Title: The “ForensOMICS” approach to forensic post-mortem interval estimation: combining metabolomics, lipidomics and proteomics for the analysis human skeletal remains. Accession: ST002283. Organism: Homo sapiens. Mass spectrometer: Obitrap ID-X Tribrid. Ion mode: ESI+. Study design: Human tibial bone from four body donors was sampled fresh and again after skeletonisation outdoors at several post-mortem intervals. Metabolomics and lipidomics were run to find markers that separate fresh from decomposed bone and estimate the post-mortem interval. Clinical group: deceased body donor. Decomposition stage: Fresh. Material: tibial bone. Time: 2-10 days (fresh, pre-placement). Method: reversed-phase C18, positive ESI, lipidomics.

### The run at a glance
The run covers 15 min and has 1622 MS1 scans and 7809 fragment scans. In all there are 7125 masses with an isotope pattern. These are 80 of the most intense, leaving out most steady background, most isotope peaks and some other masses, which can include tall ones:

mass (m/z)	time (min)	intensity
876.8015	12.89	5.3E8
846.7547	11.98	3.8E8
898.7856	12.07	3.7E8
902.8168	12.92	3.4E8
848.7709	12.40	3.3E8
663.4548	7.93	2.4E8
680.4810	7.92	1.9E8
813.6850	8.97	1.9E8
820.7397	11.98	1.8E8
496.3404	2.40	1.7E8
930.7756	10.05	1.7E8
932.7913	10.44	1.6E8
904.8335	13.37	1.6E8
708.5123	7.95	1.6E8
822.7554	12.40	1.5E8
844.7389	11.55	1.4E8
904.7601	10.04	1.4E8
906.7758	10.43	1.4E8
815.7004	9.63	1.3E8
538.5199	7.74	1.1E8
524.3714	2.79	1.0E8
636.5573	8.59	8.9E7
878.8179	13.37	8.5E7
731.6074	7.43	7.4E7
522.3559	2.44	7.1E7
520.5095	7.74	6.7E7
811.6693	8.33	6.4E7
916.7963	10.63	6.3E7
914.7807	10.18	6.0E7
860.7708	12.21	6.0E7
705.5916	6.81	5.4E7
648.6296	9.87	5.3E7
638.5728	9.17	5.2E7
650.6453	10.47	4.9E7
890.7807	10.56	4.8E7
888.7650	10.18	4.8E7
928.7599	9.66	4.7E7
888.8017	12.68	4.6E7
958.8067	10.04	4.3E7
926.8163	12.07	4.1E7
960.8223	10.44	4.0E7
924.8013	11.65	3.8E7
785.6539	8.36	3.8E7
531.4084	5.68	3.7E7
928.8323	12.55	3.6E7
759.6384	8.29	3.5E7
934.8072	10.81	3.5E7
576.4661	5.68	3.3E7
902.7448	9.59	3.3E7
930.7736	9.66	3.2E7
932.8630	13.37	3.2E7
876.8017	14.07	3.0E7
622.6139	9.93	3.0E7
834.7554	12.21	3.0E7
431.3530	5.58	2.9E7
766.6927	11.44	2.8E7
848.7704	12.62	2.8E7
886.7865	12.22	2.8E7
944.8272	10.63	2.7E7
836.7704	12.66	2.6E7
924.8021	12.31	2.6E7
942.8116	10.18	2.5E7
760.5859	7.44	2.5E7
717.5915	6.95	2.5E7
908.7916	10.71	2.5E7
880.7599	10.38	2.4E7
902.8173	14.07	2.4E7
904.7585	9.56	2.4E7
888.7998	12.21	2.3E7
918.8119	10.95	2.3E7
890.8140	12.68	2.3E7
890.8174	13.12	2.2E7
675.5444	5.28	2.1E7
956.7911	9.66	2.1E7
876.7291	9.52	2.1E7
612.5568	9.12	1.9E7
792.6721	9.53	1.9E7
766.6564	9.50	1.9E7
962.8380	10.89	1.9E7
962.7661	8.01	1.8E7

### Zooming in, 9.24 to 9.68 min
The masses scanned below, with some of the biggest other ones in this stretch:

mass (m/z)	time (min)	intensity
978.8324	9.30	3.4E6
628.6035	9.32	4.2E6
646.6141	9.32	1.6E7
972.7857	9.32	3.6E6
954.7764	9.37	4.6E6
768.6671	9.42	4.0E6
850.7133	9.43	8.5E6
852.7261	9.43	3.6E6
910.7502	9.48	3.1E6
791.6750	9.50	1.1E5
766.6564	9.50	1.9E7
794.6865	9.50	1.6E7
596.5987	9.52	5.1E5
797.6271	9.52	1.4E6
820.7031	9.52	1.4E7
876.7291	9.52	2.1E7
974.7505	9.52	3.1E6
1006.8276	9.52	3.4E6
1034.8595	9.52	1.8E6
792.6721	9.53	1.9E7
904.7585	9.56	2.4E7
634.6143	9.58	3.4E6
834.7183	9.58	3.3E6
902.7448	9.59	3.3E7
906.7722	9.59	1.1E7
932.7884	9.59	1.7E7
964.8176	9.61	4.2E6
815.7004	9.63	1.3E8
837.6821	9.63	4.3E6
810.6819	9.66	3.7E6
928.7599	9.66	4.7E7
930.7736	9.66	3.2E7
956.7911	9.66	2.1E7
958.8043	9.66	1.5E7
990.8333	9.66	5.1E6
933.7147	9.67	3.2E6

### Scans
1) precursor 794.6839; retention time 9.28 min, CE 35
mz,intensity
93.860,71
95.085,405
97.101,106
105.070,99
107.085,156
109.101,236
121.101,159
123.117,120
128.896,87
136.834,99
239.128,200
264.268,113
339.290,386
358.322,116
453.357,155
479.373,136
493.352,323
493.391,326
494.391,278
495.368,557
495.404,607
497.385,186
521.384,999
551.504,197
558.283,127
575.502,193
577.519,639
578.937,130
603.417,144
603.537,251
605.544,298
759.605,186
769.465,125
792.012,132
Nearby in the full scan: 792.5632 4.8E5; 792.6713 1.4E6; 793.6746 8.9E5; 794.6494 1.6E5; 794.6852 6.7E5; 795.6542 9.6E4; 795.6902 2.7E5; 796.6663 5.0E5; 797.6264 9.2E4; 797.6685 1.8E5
Ion formula probably C48H92NO7+. This scan alone may not settle the call.

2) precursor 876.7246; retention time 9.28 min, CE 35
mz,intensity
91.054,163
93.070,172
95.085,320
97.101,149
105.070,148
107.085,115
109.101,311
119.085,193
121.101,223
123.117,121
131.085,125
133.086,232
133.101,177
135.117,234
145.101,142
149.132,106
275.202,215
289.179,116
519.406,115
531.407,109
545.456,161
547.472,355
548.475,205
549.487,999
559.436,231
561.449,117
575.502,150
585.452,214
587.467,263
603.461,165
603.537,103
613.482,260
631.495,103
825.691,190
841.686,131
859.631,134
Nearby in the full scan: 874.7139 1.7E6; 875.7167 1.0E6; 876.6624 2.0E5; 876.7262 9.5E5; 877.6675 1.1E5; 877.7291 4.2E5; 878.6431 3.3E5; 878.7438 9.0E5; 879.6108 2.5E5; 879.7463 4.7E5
Ion formula probably C53H98NO8+.

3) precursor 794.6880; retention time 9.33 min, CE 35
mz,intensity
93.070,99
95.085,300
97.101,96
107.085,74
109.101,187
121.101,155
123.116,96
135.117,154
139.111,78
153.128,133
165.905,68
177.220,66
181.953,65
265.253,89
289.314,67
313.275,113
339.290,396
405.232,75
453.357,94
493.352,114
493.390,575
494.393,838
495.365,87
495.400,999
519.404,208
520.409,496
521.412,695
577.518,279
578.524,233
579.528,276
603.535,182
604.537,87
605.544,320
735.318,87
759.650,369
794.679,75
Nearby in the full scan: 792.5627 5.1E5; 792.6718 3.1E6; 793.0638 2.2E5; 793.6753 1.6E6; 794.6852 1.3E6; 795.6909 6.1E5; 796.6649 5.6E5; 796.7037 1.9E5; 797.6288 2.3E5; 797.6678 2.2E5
Ion formula probably C48H92NO7+.

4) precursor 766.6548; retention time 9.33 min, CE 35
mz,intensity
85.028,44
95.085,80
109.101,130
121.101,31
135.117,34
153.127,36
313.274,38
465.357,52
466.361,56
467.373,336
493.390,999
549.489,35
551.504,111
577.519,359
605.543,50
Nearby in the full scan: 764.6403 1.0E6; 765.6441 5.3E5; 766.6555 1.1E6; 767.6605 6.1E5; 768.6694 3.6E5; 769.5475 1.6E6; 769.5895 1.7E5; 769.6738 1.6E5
Ion formula probably C46H88NO7+.

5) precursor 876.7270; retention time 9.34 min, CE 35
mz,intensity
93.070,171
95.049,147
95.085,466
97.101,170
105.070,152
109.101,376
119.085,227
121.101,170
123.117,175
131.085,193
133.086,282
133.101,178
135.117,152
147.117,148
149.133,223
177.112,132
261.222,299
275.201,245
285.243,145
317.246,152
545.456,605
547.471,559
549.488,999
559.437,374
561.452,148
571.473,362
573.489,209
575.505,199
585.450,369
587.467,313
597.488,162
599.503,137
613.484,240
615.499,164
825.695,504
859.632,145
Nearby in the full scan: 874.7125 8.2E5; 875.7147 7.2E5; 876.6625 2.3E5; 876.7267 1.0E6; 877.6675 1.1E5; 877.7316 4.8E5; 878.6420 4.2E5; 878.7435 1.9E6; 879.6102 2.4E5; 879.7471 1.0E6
Ion formula probably C53H98NO8+.

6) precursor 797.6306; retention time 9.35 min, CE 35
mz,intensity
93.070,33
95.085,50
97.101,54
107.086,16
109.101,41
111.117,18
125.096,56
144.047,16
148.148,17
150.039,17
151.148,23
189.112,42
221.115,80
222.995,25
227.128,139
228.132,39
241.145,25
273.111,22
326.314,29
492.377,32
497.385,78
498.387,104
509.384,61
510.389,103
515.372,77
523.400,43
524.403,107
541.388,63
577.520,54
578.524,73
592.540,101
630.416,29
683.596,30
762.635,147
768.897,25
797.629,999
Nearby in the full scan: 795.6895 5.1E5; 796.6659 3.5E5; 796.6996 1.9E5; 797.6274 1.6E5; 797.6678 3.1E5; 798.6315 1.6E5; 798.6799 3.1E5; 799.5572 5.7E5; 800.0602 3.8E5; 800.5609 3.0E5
Ion formula probably C48H86NaO7+. The spectrum may be mixed.

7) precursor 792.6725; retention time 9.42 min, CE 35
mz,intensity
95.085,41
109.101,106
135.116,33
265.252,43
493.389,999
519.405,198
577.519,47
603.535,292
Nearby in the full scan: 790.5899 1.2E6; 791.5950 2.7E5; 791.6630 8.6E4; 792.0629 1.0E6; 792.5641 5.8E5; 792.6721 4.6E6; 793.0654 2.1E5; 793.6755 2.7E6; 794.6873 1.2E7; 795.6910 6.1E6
C48H90NO7+; most likely C48H86O7 as [M+NH4]+. No structure assigned. Class: Glycerolipids.

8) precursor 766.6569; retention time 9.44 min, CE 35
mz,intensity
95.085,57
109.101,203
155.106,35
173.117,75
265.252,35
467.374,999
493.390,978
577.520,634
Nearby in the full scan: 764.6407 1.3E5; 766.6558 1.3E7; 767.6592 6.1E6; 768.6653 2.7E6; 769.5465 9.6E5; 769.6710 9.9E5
Ion formula probably C46H88NO7+.

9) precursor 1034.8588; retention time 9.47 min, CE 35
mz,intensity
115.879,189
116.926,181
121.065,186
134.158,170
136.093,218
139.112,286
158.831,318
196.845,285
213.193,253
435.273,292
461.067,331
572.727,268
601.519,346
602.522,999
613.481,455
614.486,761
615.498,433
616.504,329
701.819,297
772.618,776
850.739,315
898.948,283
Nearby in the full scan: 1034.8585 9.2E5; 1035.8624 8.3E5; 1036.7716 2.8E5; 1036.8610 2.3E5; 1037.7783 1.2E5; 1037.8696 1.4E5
By mass alone: 139.112 C9H15O+, 121.065 C8H9O+.

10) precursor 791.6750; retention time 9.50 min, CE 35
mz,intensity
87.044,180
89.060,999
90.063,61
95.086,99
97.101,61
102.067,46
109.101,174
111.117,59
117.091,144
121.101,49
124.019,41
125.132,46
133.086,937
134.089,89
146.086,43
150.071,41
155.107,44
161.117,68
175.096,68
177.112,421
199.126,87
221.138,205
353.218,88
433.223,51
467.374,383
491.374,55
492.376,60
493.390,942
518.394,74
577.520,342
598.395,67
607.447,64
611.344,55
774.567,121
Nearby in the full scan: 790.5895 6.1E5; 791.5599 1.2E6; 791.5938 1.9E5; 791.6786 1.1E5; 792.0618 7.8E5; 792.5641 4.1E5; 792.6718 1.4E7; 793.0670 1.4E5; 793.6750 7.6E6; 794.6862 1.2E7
By mass alone: 133.086 C6H13O3+, 117.091 C6H13O2+, 109.101 C8H13+, 89.060 C4H9O2+, 87.044 C4H7O2+. Often a marker: 133.086 (polyethylene glycol unit), 89.060 (polyethylene glycol unit); isomers are possible. The spectrum may be mixed.

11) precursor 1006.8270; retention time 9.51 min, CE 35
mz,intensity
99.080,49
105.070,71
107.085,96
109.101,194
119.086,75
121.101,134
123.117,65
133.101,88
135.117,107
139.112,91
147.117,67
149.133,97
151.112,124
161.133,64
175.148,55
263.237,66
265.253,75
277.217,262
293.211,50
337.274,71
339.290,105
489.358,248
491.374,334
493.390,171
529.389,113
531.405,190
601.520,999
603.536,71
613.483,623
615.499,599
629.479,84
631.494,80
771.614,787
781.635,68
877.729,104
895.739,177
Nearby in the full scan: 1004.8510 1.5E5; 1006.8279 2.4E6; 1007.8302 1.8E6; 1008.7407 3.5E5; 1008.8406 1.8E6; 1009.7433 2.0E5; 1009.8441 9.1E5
By mass alone: 151.112 C10H15O+, 149.133 C11H17+, 135.117 C10H15+, 121.101 C9H13+, 109.101 C8H13+.

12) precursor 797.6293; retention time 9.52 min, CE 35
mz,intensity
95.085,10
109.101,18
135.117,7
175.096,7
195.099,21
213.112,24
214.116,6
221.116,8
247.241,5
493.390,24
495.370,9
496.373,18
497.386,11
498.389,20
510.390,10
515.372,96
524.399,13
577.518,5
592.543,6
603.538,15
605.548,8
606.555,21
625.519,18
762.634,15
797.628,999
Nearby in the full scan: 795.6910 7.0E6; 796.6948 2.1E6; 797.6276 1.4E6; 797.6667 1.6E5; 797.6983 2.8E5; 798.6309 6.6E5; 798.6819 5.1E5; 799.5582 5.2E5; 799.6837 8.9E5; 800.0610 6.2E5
Appears at about the same time as scan 7, and the two masses fit one molecule, C48H86O7, as [M+NH4]+ there and [M+Na]+ here. That would make the ion C48H86NaO7+.

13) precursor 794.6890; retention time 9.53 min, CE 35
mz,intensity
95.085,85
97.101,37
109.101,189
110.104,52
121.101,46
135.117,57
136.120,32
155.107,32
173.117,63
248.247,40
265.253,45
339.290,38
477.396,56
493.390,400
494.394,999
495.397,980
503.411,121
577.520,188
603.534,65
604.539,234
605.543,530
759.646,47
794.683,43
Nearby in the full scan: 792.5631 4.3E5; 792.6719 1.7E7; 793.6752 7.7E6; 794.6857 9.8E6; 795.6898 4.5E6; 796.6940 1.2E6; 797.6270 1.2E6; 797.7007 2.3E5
Ion formula probably C48H92NO7+.

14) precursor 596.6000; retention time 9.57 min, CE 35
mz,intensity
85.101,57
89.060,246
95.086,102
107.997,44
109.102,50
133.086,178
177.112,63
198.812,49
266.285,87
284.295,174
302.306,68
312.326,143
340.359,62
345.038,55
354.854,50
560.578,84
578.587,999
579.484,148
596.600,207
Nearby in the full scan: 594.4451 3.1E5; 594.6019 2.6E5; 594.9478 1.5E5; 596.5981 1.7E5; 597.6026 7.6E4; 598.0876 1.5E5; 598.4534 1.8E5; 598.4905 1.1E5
C38H78NO3+; most likely C38H77NO3 as [M+H]+. No structure assigned. Class: Sphingolipids.

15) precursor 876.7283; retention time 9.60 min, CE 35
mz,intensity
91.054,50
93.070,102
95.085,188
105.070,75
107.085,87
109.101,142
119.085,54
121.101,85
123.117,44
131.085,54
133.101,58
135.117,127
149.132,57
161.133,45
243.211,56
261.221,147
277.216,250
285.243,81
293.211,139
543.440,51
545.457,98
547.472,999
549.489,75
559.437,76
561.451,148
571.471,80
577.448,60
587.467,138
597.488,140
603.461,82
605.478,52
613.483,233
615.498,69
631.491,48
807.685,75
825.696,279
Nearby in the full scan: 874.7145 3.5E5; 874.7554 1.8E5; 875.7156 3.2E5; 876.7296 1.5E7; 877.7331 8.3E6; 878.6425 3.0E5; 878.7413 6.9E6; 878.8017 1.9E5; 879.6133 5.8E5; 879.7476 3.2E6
Ion formula probably C53H98NO8+.

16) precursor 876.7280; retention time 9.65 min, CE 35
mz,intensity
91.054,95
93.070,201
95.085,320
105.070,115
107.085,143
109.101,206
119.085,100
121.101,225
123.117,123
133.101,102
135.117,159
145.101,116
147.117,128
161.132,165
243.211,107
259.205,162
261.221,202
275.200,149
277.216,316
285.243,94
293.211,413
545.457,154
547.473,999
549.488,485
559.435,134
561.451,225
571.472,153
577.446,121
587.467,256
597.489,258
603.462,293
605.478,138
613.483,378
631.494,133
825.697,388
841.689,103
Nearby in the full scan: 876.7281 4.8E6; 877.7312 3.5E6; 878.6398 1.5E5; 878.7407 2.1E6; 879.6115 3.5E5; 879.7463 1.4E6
Ion formula probably C53H98NO8+.

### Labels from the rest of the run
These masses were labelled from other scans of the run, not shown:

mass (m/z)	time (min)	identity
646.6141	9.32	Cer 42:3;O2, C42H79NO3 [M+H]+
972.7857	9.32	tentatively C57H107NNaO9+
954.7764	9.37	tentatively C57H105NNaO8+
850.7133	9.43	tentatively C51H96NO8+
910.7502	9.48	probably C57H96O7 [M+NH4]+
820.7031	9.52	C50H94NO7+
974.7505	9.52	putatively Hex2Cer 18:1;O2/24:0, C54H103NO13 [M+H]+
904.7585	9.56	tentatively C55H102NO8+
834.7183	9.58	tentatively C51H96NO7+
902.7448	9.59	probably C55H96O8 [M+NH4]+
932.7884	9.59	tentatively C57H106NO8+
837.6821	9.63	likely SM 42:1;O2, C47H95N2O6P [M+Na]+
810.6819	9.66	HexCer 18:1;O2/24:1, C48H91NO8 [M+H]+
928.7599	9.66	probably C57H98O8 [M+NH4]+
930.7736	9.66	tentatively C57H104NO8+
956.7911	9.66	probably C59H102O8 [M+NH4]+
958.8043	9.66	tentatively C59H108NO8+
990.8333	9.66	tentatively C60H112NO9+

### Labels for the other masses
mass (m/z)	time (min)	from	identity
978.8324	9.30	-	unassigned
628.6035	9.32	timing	probably [M+H-H2O]+ of the molecule that gives 646.6141 (Cer 42:3;O2)
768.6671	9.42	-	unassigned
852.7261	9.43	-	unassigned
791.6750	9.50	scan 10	unassigned
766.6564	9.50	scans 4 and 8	tentatively C46H88NO7+
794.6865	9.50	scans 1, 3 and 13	tentatively C48H92NO7+
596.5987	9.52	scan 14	probably C38H77NO3 [M+H]+
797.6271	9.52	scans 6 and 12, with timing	probably [M+Na]+ of the molecule that gives 792.6721 (C48H86O7)
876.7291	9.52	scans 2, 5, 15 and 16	tentatively C53H98NO8+
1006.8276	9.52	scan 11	unassigned
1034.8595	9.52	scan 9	unassigned
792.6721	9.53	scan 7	probably C48H86O7 [M+NH4]+
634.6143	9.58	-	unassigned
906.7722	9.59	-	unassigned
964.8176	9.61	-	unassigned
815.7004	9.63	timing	probably [M+H]+ of the molecule that gives 837.6821 (likely SM 42:1;O2)
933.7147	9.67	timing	probably [M+Na]+ of the molecule that gives 928.7599 (C57H98O8)

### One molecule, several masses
- At 9.32 min, 2 masses probably come from one molecule, Cer 42:3;O2 (C42H79NO3): 646.6141 [M+H]+ and 628.6035 [M+H-H2O]+.
- At 9.53 min, 2 masses probably come from one molecule, C48H86O7: 792.6721 [M+NH4]+ and 797.6271 [M+Na]+.
- At 9.63 min, 2 masses probably come from one molecule, likely SM 42:1;O2 (C47H95N2O6P): 837.6821 [M+Na]+ and 815.7004 [M+H]+.
- At 9.66 min, 2 masses probably come from one molecule, C57H98O8: 928.7599 [M+NH4]+ and 933.7147 [M+Na]+.